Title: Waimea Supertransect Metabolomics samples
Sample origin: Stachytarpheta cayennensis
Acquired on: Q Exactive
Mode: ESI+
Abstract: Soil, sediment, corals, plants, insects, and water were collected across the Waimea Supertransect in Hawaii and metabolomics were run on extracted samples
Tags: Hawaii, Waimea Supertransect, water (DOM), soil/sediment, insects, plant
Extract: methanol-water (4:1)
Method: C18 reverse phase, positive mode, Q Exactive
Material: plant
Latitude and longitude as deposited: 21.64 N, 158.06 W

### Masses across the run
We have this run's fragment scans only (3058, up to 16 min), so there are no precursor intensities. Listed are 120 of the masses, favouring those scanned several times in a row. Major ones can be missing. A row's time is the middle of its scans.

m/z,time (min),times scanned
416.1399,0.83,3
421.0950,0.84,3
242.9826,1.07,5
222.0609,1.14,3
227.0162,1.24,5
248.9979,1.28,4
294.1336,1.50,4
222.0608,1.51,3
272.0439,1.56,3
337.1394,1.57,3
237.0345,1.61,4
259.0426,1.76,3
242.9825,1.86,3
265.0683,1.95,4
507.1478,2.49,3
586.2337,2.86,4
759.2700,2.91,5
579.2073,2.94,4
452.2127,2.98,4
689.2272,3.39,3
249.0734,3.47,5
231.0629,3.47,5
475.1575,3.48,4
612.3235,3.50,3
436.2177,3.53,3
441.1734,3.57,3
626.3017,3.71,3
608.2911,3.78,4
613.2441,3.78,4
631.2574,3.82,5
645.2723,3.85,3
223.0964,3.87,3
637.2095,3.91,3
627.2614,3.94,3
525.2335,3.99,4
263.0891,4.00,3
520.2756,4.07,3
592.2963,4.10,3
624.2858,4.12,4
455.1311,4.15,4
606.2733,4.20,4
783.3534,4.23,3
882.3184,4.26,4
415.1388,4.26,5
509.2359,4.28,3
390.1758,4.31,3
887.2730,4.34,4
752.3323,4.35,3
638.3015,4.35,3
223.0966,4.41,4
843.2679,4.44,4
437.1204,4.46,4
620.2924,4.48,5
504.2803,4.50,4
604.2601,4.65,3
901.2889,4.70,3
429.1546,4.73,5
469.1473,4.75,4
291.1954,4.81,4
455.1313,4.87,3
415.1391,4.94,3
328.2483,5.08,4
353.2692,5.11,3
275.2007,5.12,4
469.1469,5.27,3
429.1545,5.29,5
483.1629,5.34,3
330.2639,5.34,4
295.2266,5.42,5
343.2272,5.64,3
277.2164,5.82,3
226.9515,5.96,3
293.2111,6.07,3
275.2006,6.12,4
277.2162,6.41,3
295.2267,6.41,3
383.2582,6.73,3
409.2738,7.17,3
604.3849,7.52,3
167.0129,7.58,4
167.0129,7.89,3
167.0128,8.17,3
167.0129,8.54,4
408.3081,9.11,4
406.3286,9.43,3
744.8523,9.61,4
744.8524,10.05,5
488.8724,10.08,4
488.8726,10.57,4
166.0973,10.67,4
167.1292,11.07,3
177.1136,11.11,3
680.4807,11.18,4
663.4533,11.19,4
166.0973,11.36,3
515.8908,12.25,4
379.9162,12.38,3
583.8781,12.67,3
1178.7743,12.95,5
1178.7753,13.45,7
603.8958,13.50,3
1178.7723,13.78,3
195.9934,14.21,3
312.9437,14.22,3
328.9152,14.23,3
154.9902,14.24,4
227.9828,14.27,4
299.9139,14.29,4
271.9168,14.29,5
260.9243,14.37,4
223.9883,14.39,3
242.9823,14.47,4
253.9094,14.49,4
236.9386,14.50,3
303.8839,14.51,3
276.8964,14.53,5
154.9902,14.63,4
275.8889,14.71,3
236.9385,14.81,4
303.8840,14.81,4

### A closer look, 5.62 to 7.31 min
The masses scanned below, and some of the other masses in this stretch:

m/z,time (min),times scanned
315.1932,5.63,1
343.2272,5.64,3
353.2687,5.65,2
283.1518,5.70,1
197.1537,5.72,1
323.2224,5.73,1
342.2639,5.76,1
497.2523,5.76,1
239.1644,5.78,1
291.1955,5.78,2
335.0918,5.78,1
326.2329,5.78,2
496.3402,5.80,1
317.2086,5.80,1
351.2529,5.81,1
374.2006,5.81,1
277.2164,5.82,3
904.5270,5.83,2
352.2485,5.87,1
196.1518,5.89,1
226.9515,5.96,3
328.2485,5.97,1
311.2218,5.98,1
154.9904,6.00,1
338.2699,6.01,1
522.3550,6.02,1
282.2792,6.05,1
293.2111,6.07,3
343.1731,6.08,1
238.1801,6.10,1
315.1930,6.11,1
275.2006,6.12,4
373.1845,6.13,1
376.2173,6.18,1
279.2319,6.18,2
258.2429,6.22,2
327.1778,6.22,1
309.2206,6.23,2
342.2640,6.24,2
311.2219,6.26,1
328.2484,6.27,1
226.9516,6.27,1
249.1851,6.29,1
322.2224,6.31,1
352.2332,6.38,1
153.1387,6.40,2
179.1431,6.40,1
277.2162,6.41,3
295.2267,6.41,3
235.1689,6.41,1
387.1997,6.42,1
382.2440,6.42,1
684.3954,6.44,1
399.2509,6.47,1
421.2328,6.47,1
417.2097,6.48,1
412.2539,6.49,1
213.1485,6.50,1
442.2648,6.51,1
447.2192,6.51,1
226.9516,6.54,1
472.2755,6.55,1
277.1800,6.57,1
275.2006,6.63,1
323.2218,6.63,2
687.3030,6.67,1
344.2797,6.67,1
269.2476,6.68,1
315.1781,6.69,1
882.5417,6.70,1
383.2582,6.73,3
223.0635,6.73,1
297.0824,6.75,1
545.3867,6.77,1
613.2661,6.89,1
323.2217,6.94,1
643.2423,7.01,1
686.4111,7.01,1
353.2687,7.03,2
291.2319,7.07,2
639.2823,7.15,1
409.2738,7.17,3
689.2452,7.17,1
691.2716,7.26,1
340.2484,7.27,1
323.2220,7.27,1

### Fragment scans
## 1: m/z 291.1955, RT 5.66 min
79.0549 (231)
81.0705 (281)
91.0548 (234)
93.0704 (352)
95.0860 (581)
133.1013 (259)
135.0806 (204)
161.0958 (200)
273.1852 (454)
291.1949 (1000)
Level 3: related to the [M+H]+ ion of 8-[3-oxo-2-[(E)-pent-2-enyl]cyclopenten-1-yl]octanoic acid, CCC=CCC1=C(CCCCCCCC(=O)O)CCC1=O, with -H2 (-2.0157 Da). So [M+H]+ of C18H26O3. Suggests two fewer hydrogens (one more ring or double bond). The formula is firmer than the structure.
Fragment ions: 79.0549: C6H7+; 81.0705: C6H9+; 91.0548: C7H7+; 93.0704: C7H9+; 95.0860: C7H11+; 133.1013: C10H13+; 135.0806: C9H11O+; 161.0958: C11H13O+; 273.1852: C18H25O2+ loss of H2O; 291.1949: C18H27O3+ precursor

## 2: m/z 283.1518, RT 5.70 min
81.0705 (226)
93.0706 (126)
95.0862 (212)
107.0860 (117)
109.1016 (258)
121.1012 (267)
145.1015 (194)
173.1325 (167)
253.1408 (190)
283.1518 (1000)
Ion formula C13H24NaO5+; adduct and structure open. Another ion of the same compound would help confirm this.
Fragment ions: 81.0705: C6H9+; 93.0706: C7H9+; 95.0862: C7H11+; 107.0860: C8H11+; 109.1016: C8H13+; 121.1012: C9H13+; 145.1015: C11H13+; 253.1408: C12H22NaO4+ loss of CH2O; 283.1518: C13H24NaO5+ precursor

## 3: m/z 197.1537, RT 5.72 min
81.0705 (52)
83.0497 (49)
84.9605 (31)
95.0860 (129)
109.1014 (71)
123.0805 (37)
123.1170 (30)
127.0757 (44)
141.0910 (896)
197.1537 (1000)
Ion formula C12H21O2+; adduct and structure open.
Fragment ions: 81.0705: C6H9+; 83.0497: C5H7O+; 95.0860: C7H11+; 109.1014: C8H13+ loss of C4H8O2; 123.0805: C8H11O+ loss of C4H10O; 127.0757: C7H11O2+ loss of C5H10; 141.0910: C8H13O2+ loss of C4H8; 197.1537: C12H21O2+ precursor

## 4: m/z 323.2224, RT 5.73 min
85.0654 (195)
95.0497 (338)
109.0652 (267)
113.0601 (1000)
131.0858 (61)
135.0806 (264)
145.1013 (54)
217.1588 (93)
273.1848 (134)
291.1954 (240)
Ion formula C19H31O4+; adduct and structure open.
Fragment ions: 85.0654: C5H9O+; 95.0497: C6H7O+; 109.0652: C7H9O+; 113.0601: C6H9O2+; 131.0858: C10H11+; 135.0806: C9H11O+; 145.1013: C11H13+; 217.1588: C15H21O+; 273.1848: C18H25O2+; 291.1954: C18H27O3+ loss of CH4O

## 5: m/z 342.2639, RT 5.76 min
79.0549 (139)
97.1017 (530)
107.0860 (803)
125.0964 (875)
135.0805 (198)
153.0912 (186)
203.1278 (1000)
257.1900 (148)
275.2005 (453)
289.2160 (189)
Ion formula C19H36NO4+; adduct and structure open.
Fragment ions: 79.0549: C6H7+; 97.1017: C7H13+; 107.0860: C8H11+; 125.0964: C8H13O+; 135.0805: C9H11O+; 153.0912: C9H13O2+; 203.1278: C10H19O4+; 257.1900: C18H25O+; 275.2005: C18H27O2+; 289.2160: C19H29O2+ loss of 2 H2O + NH3

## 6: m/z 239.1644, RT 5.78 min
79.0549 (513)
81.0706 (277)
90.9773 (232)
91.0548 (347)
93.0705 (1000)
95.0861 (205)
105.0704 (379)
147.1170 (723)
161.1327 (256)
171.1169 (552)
C14H23O3+; most likely C14H22O3 as [M+H]+. No structure assigned.
Fragment ions: 79.0549: C6H7+; 81.0706: C6H9+; 91.0548: C7H7+; 93.0705: C7H9+; 95.0861: C7H11+; 105.0704: C8H9+; 147.1170: C11H15+ loss of C3H8O3; 161.1327: C12H17+ loss of C2H6O3; 171.1169: C13H15+

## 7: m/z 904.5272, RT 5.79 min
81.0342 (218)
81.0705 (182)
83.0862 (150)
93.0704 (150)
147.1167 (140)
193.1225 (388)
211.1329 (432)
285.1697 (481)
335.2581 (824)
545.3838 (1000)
C45H78NO17+; most likely C45H74O17 as [M+NH4]+. No structure assigned.
Fragment ions: 81.0342: C5H5O+; 81.0705: C6H9+; 83.0862: C6H11+; 93.0704: C7H9+; 147.1167: C11H15+; 193.1225: C12H17O2+; 211.1329: C12H19O3+; 285.1697: C15H25O5+; 335.2581: C21H35O3+; 545.3838: C33H53O6+

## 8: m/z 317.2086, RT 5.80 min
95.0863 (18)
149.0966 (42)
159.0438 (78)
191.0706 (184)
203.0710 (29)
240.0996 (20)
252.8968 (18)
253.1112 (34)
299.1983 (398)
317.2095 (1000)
Ion formula C18H30NaO3+; adduct and structure open. Another ion of the same compound would help confirm this.
Fragment ions: 95.0863: C7H11+; 149.0966: C10H13O+; 299.1983: C18H28NaO2+ loss of H2O; 317.2095: C18H30NaO3+ precursor

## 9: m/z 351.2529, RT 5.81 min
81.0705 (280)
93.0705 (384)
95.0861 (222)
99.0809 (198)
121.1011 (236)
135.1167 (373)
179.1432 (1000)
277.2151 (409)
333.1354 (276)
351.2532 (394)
Ion formula C21H35O4+; adduct and structure open.
Fragment ions: 81.0705: C6H9+; 93.0705: C7H9+; 95.0861: C7H11+; 99.0809: C6H11O+; 121.1011: C9H13+; 135.1167: C10H15+; 179.1432: C12H19O+; 351.2532: C21H35O4+ precursor

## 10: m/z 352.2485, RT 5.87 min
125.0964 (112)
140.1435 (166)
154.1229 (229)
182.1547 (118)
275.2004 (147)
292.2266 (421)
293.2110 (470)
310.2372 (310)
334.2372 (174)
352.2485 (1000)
Ion formula C20H34NO4+; adduct and structure open.
Fragment ions: 125.0964: C8H13O+; 140.1435: C9H18N+; 154.1229: C9H16NO+; 182.1547: C11H20NO+; 275.2004: C18H27O2+ loss of C2H7NO2; 293.2110: C18H29O3+ loss of C2H5NO; 352.2485: C20H34NO4+ precursor

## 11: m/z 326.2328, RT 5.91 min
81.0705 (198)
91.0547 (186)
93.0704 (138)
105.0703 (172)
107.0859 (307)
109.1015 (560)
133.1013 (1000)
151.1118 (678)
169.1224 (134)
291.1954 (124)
Ion formula C18H32NO4+; adduct and structure open.
Fragment ions: 81.0705: C6H9+; 91.0547: C7H7+; 93.0704: C7H9+; 105.0703: C8H9+; 107.0859: C8H11+; 109.1015: C8H13+; 133.1013: C10H13+; 151.1118: C10H15O+; 169.1224: C10H17O2+; 291.1954: C18H27O3+ loss of H2O + NH3

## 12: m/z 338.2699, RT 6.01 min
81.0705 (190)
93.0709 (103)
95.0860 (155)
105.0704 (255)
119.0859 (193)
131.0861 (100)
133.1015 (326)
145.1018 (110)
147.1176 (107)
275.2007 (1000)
Ion formula C20H36NO3+; adduct and structure open.
Fragment ions: 81.0705: C6H9+; 93.0709: C7H9+; 95.0860: C7H11+; 105.0704: C8H9+; 119.0859: C9H11+; 131.0861: C10H11+; 133.1015: C10H13+; 145.1018: C11H13+; 147.1176: C11H15+; 275.2007: C18H27O2+

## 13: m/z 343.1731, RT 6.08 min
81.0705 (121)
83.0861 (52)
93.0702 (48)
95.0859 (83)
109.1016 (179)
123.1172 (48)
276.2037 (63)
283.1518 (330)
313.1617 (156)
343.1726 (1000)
Mass differences fit C2H4O2 to 283.1518. Small ions: 123.1172 C9H15+, 109.1016 C8H13+, 95.0859 C7H11+, 93.0702 C7H9+, 83.0861 C6H11+, 81.0705 C6H9+.

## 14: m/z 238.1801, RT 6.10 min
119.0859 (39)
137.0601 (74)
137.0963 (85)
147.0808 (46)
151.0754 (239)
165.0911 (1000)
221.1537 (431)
Ion formula C14H24NO2+; adduct and structure open.
Fragment ions: 137.0601: C8H9O2+; 137.0963: C9H13O+; 151.0754: C9H11O2+ loss of C5H13N; 165.0911: C10H13O2+ loss of C4H11N; 221.1537: C14H21O2+ loss of NH3

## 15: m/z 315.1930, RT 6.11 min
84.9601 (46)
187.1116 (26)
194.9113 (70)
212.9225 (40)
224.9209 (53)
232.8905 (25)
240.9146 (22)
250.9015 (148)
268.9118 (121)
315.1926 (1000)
Ion formula C18H28NaO3+; adduct and structure open. Another ion of the same compound would help confirm this.

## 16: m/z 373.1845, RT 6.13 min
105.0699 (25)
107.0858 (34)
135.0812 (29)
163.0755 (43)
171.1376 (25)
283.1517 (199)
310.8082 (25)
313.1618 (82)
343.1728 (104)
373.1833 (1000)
Small ions: 135.0812 C9H11O+, 107.0858 C8H11+, 105.0699 C8H9+.

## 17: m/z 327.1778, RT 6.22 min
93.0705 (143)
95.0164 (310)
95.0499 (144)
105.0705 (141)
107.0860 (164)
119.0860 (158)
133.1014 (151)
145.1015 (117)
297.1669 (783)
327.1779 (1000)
Mass differences fit CH2O to 297.1669. Small ions: 145.1015 C11H13+, 133.1014 C10H13+, 119.0860 C9H11+, 107.0860 C8H11+, 105.0705 C8H9+, 95.0499 C6H7O+, 93.0705 C7H9+.

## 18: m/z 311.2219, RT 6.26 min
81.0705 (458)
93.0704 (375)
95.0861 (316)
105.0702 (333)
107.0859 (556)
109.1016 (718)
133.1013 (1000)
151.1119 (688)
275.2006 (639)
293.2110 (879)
Ion formula C18H31O4+; adduct and structure open.
Fragment ions: 81.0705: C6H9+; 93.0704: C7H9+; 95.0861: C7H11+; 105.0702: C8H9+; 107.0859: C8H11+; 109.1016: C8H13+; 133.1013: C10H13+; 151.1119: C10H15O+; 275.2006: C18H27O2+ loss of 2 H2O; 293.2110: C18H29O3+ loss of H2O

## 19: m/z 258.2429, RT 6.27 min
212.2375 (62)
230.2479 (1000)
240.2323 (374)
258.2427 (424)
C15H32NO2+; most likely C15H31NO2 as [M+H]+. No structure assigned.
Fragment ions: 212.2375: C14H30N+ loss of CH2O2; 230.2479: C14H32NO+ loss of CO; 240.2323: C15H30NO+ loss of H2O; 258.2427: C15H32NO2+ precursor

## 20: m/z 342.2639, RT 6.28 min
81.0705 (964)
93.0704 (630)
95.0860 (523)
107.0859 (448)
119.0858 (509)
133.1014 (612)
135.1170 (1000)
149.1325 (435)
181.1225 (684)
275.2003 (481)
C19H36NO4+; most likely C19H32O4 as [M+NH4]+. No structure assigned.
Fragment ions: 81.0705: C6H9+; 93.0704: C7H9+; 95.0860: C7H11+; 107.0859: C8H11+; 119.0858: C9H11+; 133.1014: C10H13+; 135.1170: C10H15+; 149.1325: C11H17+; 181.1225: C11H17O2+; 275.2003: C18H27O2+

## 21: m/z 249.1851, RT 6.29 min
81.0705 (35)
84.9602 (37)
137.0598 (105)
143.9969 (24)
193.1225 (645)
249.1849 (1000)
[M+H]+ of C16H24O2, probably 3',5'-Bis(tert-butyl)-4'-hydroxyacetophenone, CC(=O)c1cc(C(C)(C)C)c(O)c(C(C)(C)C)c1.
Fragment ions: 81.0705: C6H9+; 137.0598: C8H9O2+; 193.1225: C12H17O2+ (*c1cc(C(C)=O)cc(C(C)(C)C)c1O); 249.1849: C16H25O2+ precursor
Structure candidates for C16H24O2 [M+H]+, most likely first: 3',5'-Bis(tert-butyl)-4'-hydroxyacetophenone, CC(=O)c1cc(C(C)(C)C)c(O)c(C(C)(C)C)c1, p=79%; 1-(3,5-dibutyl-4-hydroxyphenyl)ethanone, CCCCc1cc(C(C)=O)cc(CCCC)c1O, p=5%; none of these, p=16%

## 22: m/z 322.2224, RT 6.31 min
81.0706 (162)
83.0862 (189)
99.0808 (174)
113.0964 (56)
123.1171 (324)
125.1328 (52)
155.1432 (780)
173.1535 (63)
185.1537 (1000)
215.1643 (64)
C15H32NO6+; most likely C15H28O6 as [M+NH4]+. No structure assigned.
Fragment ions: 81.0706: C6H9+; 83.0862: C6H11+; 99.0808: C6H11O+; 113.0964: C7H13O+; 123.1171: C9H15+; 125.1328: C9H17+; 155.1432: C10H19O+; 173.1535: C10H21O2+; 185.1537: C11H21O2+; 215.1643: C12H23O3+
Structure candidates for C15H28O6 [M+NH4]+, most likely first: 9-(acetyloxymethoxy)nonoxymethyl acetate, CC(=O)OCOCCCCCCCCCOCOC(C)=O, p=16%; none of these, p=84%

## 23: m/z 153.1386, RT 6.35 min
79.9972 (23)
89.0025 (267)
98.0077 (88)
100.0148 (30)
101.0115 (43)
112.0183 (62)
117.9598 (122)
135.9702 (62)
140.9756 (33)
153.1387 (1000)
Ion formula C9H17N2+; adduct and structure open. Another ion of the same compound would help confirm this.

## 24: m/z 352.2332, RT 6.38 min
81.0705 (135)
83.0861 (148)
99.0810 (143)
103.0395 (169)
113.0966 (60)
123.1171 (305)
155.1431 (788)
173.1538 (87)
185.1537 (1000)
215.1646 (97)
C16H34NO7+; most likely C16H30O7 as [M+NH4]+. No structure assigned.
Fragment ions: 81.0705: C6H9+; 83.0861: C6H11+; 99.0810: C6H11O+; 103.0395: C4H7O3+; 113.0966: C7H13O+; 123.1171: C9H15+; 155.1431: C10H19O+; 173.1538: C10H21O2+; 185.1537: C11H21O2+; 215.1646: C12H23O3+

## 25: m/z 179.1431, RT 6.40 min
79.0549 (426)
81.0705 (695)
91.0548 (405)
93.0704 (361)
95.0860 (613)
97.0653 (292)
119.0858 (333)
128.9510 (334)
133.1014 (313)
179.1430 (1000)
Ion formula C12H19O+; adduct and structure open.
Fragment ions: 79.0549: C6H7+; 81.0705: C6H9+ loss of C6H10O; 91.0548: C7H7+ loss of C5H12O; 93.0704: C7H9+ loss of C5H10O; 95.0860: C7H11+ loss of C5H8O; 97.0653: C6H9O+ loss of C6H10; 119.0858: C9H11+ loss of C3H8O; 133.1014: C10H13+ loss of C2H6O; 179.1430: C12H19O+ precursor

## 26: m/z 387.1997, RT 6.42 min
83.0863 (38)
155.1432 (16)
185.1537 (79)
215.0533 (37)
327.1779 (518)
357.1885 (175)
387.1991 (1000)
Tentative composition C17H32NaO8+.
Fragment ions: 83.0863: C6H11+; 185.1537: C11H21O2+; 215.0533: C7H12NaO6+; 327.1779: C15H28NaO6+ loss of C2H4O2; 357.1885: C16H30NaO7+ loss of CH2O; 387.1991: C17H32NaO8+ precursor

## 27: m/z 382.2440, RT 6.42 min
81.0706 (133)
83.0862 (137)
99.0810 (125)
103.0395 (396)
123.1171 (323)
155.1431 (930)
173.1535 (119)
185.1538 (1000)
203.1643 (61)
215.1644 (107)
C17H36NO8+; most likely C17H32O8 as [M+NH4]+. No structure assigned.
Fragment ions: 81.0706: C6H9+; 83.0862: C6H11+; 99.0810: C6H11O+; 103.0395: C4H7O3+; 123.1171: C9H15+; 155.1431: C10H19O+; 173.1535: C10H21O2+; 185.1538: C11H21O2+; 203.1643: C11H23O3+; 215.1644: C12H23O3+

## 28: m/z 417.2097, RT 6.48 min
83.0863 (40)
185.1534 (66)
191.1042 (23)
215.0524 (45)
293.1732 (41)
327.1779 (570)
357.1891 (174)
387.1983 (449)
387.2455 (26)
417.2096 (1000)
C18H34NaO9+; most likely C18H34O9 as [M+Na]+. No structure assigned. Another ion of the same compound would help confirm this.
Fragment ions: 83.0863: C6H11+; 185.1534: C11H21O2+; 191.1042: C10H16NaO2+; 215.0524: C7H12NaO6+; 293.1732: C15H26NaO4+; 327.1779: C15H28NaO6+ loss of C3H6O3; 357.1891: C16H30NaO7+ loss of C2H4O2; 417.2096: C18H34NaO9+ precursor

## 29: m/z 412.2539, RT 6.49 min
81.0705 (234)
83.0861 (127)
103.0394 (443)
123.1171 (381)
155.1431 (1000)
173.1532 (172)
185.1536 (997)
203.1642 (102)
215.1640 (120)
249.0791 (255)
Elutes with scan 28, and the two masses fit one molecule, C18H34O9, as [M+Na]+ there and [M+NH4]+ here. So this ion is probably C18H38NO9+.
Fragment ions: 81.0705: C6H9+; 83.0861: C6H11+; 103.0394: C4H7O3+; 123.1171: C9H15+; 155.1431: C10H19O+; 173.1532: C10H21O2+; 185.1536: C11H21O2+; 203.1642: C11H23O3+; 215.1640: C12H23O3+

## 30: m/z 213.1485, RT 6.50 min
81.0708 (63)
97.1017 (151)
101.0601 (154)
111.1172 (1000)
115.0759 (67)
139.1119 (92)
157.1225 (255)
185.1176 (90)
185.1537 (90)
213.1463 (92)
Ion formula C12H21O3+; adduct and structure open.
Fragment ions: 81.0708: C6H9+; 97.1017: C7H13+; 101.0601: C5H9O2+; 111.1172: C8H15+; 115.0759: C6H11O2+ loss of C6H10O; 139.1119: C9H15O+ loss of C3H6O2; 157.1225: C9H17O2+ loss of C3H4O; 185.1176: C10H17O3+ loss of C2H4; 185.1537: C11H21O2+ loss of CO

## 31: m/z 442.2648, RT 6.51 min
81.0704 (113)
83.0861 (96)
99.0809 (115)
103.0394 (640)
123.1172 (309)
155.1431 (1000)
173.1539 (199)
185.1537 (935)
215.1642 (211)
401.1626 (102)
C19H40NO10+; most likely C19H36O10 as [M+NH4]+. No structure assigned.
Fragment ions: 81.0704: C6H9+; 83.0861: C6H11+; 99.0809: C6H11O+; 103.0394: C4H7O3+; 123.1172: C9H15+; 155.1431: C10H19O+; 173.1539: C10H21O2+; 185.1537: C11H21O2+; 215.1642: C12H23O3+

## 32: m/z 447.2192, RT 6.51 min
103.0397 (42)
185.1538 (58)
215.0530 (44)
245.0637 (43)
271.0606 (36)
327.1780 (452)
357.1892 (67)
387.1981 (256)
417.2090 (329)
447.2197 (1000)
Comes out with scan 31, and the two masses fit one molecule, C19H36O10, as [M+NH4]+ there and [M+Na]+ here. That would make the ion C19H36NaO10+.

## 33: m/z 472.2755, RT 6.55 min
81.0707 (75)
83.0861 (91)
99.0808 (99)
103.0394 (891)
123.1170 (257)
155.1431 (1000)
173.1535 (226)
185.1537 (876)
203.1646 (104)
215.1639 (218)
C20H42NO11+; most likely C20H38O11 as [M+NH4]+. No structure assigned.
Fragment ions: 81.0707: C6H9+; 83.0861: C6H11+; 99.0808: C6H11O+; 103.0394: C4H7O3+; 123.1170: C9H15+; 155.1431: C10H19O+; 173.1535: C10H21O2+; 185.1537: C11H21O2+; 203.1646: C11H23O3+; 215.1639: C12H23O3+

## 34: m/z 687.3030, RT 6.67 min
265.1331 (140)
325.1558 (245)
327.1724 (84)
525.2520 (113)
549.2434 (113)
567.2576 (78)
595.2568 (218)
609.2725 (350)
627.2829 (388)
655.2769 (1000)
C37H43N4O9+; most likely C37H42N4O9 as [M+H]+. No structure assigned. Class: Tetrapyrroles and derivatives.
Fragment ions: 325.1558: C19H21N2O3+; 525.2520: C31H33N4O4+; 595.2568: C34H35N4O6+ loss of C3H8O3; 609.2725: C35H37N4O6+ loss of C2H6O3; 627.2829: C35H39N4O7+ loss of C2H4O2; 655.2769: C36H39N4O8+ loss of CH4O

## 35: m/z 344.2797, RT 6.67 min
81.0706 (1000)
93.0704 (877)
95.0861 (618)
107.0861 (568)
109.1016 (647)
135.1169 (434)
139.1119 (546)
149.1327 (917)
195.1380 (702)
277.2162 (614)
C19H38NO4+; most likely C19H34O4 as [M+NH4]+. No structure assigned. Class: Fatty Acyls.
Fragment ions: 81.0706: C6H9+; 93.0704: C7H9+; 95.0861: C7H11+; 107.0861: C8H11+; 109.1016: C8H13+; 135.1169: C10H15+; 139.1119: C9H15O+; 149.1327: C11H17+; 277.2162: C18H29O2+

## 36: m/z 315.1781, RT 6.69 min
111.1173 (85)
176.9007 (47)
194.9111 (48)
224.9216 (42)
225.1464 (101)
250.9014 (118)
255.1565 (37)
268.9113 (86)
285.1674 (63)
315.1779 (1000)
Mass differences fit CH2O to 285.1674, C2H4O2 to 255.1565. Small ions: 111.1173 C8H15+.

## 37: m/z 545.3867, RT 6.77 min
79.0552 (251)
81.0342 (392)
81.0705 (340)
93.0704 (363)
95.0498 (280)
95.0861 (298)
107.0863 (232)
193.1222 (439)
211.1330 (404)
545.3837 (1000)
Candidate ion formulas, none certain: C30H57O6S+, score 0.61. Top candidate: [M+H]+ of C30H56O6S. Under C30H57O6S+: assigned product ions: 211.1330 C12H19O3+, 193.1222 C12H17O2+, 107.0863 C8H11+, 95.0861 C7H11+, 95.0498 C6H7O+, 93.0704 C7H9+, 81.0705 C6H9+, 81.0342 C5H5O+, 79.0552 C6H7+.

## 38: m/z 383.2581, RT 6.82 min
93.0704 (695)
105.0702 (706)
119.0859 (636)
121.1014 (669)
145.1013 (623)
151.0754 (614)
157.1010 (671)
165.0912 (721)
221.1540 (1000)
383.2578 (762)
Ion formula C25H35O3+; adduct and structure open.
Fragment ions: 93.0704: C7H9+; 105.0702: C8H9+; 119.0859: C9H11+; 121.1014: C9H13+; 145.1013: C11H13+; 151.0754: C9H11O2+; 157.1010: C12H13+; 165.0912: C10H13O2+; 221.1540: C14H21O2+; 383.2578: C25H35O3+ precursor

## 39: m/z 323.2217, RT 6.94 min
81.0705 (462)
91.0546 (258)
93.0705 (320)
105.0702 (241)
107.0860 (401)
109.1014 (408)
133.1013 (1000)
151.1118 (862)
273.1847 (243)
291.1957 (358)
Tentatively the lipid FA 18:4;O2 methyl ester (C19H30O4, [M+H]+).
Fragment ions: 81.0705: C6H9+; 91.0546: C7H7+; 93.0705: C7H9+; 105.0702: C8H9+; 107.0860: C8H11+; 109.1014: C8H13+; 133.1013: C10H13+; 151.1118: C10H15O+; 273.1847: C18H25O2+; 291.1957: C18H27O3+ loss of CH4O

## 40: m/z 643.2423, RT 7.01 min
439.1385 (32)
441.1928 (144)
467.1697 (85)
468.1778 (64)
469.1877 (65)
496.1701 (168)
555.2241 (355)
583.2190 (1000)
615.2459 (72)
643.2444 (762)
C34H35N4O9+; most likely C34H34N4O9 as [M+H]+. No structure assigned.
Fragment ions: 468.1778: C24H26N3O7+; 555.2241: C31H31N4O6+ loss of C3H4O3; 583.2190: C32H31N4O7+ loss of C2H4O2; 615.2459: C33H35N4O8+ loss of CO; 643.2444: C34H35N4O9+ precursor

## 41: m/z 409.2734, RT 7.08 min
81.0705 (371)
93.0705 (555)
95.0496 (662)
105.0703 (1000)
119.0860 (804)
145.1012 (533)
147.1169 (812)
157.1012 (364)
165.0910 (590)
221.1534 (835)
C27H37O3+; most likely C27H36O3 as [M+H]+. No structure assigned.
Fragment ions: 81.0705: C6H9+; 93.0705: C7H9+; 95.0496: C6H7O+; 105.0703: C8H9+; 119.0860: C9H11+; 145.1012: C11H13+; 147.1169: C11H15+; 157.1012: C12H13+; 165.0910: C10H13O2+; 221.1534: C14H21O2+
Structure candidates for C27H36O3 [M+H]+, most likely first: Apo-10'-violaxanthal, CC(C=CC=O)=CC=CC=C(C)C=CC=C(C)C=CC12OC1(C)CC(O)CC2(C)C, p=23%; CC(C=CC=O)=CC=CC=C(C)C=CC=C(C)C1C=C2C(C)(C)CC(O)CC2(C)O1 (in silico), p=5%; CC(=O)CCCC(C)(C)C(=O)C=CC(C)=CC=CC(C)=CC=CC=C(C)C=CC=O, p=3%; none of these, p=69%

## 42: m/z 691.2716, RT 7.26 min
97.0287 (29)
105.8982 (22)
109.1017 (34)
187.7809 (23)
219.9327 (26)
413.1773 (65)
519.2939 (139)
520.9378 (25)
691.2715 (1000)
Small ions: 109.1017 C8H13+, 97.0287 C5H5O2+.

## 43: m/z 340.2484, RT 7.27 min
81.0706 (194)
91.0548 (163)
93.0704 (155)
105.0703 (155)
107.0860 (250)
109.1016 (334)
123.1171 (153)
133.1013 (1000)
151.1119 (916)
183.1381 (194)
Ion formula C19H34NO4+; adduct and structure open.
Fragment ions: 81.0706: C6H9+; 91.0548: C7H7+; 93.0704: C7H9+; 105.0703: C8H9+; 107.0860: C8H11+; 109.1016: C8H13+; 123.1171: C9H15+; 133.1013: C10H13+; 151.1119: C10H15O+; 183.1381: C11H19O2+

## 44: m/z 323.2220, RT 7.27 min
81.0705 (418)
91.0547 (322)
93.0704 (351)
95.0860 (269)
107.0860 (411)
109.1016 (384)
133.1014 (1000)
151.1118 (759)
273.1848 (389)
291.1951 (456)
Tentatively the lipid FA 18:4;O2 methyl ester (C19H30O4, [M+H]+).
Fragment ions: 81.0705: C6H9+; 91.0547: C7H7+; 93.0704: C7H9+; 95.0860: C7H11+; 107.0860: C8H11+; 109.1016: C8H13+; 133.1014: C10H13+; 151.1118: C10H15O+; 273.1848: C18H25O2+

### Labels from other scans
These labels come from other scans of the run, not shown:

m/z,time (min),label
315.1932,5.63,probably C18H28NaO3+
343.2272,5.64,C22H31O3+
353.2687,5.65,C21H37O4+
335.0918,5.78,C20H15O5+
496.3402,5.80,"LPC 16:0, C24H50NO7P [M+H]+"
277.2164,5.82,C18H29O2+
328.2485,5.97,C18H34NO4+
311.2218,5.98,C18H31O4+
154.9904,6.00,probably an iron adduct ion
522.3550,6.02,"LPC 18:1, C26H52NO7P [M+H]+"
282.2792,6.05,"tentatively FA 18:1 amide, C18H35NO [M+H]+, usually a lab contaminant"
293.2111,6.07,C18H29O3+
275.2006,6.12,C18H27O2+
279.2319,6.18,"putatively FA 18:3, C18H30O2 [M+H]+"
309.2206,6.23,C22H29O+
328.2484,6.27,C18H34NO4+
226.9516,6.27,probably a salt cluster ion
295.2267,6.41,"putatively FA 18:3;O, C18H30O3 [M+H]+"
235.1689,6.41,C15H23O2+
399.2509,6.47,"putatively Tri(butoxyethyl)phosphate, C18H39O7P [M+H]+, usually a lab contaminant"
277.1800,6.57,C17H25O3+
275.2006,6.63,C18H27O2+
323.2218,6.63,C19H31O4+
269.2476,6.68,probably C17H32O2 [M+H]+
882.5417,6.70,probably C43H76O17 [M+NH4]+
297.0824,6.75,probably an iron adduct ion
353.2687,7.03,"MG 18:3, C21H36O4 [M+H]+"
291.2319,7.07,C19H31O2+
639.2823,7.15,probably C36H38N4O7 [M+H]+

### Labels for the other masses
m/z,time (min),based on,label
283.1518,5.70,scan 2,probably C13H24NaO5+
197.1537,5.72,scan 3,C12H21O2+
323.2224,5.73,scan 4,C19H31O4+
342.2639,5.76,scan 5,C19H36NO4+
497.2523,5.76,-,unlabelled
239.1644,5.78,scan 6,probably C14H22O3 [M+H]+
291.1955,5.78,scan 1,probably C18H26O3 [M+H]+
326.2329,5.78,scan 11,C18H32NO4+
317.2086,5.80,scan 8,probably C18H30NaO3+
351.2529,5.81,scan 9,C21H35O4+
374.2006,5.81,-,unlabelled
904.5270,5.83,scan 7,probably C45H74O17 [M+NH4]+
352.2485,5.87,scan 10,C20H34NO4+
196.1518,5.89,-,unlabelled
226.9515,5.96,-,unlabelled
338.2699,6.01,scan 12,C20H36NO3+
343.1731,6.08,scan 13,unlabelled
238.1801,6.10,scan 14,C14H24NO2+
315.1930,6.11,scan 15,probably C18H28NaO3+
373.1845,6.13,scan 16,unlabelled
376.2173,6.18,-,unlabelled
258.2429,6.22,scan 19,probably C15H31NO2 [M+H]+
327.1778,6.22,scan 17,unlabelled
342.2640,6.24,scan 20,probably C19H32O4 [M+NH4]+
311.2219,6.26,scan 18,C18H31O4+
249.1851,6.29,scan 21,"likely 3',5'-Bis(tert-butyl)-4'-hydroxyacetophenone, C16H24O2 [M+H]+, usually a lab contaminant"
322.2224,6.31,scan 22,probably C15H28O6 [M+NH4]+
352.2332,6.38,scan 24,probably C16H30O7 [M+NH4]+
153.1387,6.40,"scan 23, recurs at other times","probably C9H17N2+ (perhaps background, or a peak's tail)"
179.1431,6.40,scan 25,C12H19O+
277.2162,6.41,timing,probably [M+H-H2O]+ of the molecule that gives 295.2267 (putatively FA 18:3;O)
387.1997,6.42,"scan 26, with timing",probably [M+Na]+ of the molecule that gives 382.2440 (C17H32O8)
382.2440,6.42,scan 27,probably C17H32O8 [M+NH4]+
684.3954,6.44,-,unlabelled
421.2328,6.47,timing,"probably [M+Na]+ of the molecule that gives 399.2509 (putatively Tri(butoxyethyl)phosphate), usually a lab contaminant"
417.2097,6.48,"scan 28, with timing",probably [M+Na]+ of the molecule that gives 412.2539 (C18H34O9)
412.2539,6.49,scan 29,probably C18H34O9 [M+NH4]+
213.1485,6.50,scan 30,C12H21O3+
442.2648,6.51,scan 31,probably C19H36O10 [M+NH4]+
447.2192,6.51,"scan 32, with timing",probably [M+Na]+ of the molecule that gives 442.2648 (C19H36O10)
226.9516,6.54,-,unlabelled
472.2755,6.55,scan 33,probably C20H38O11 [M+NH4]+
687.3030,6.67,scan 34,probably C37H42N4O9 [M+H]+
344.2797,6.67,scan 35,probably C19H34O4 [M+NH4]+
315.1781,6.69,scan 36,unlabelled
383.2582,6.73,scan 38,C25H35O3+
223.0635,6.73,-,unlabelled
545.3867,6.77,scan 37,unlabelled
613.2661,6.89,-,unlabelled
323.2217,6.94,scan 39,"tentatively FA 18:4;O2 methyl ester, C19H30O4 [M+H]+"
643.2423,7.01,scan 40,probably C34H34N4O9 [M+H]+
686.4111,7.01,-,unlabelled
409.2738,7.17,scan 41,probably C27H36O3 [M+H]+
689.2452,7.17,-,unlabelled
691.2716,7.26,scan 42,unlabelled
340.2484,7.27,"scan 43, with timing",probably [M+NH4]+ of the molecule that gives 323.2220 (tentatively FA 18:4;O2 methyl ester)
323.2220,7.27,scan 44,"tentatively FA 18:4;O2 methyl ester, C19H30O4 [M+H]+"

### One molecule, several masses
- At 6.41 min, 2 masses probably come from one molecule, putatively FA 18:3;O (C18H30O3): 295.2267 [M+H]+ and 277.2162 [M+H-H2O]+.
- At 6.42 min, 2 masses probably come from one molecule, C17H32O8: 382.2440 [M+NH4]+ and 387.1997 [M+Na]+.
- At 6.47 min, 2 masses probably come from one molecule, putatively Tri(butoxyethyl)phosphate (C18H39O7P), usually a lab contaminant: 399.2509 [M+H]+ and 421.2328 [M+Na]+.
- At 6.49 min, 2 masses probably come from one molecule, C18H34O9: 412.2539 [M+NH4]+ and 417.2097 [M+Na]+.
- At 6.51 min, 2 masses probably come from one molecule, C19H36O10: 442.2648 [M+NH4]+ and 447.2192 [M+Na]+.
- At 7.27 min, 2 masses probably come from one molecule, tentatively FA 18:4;O2 methyl ester (C19H30O4): 323.2220 [M+H]+ and 340.2484 [M+NH4]+.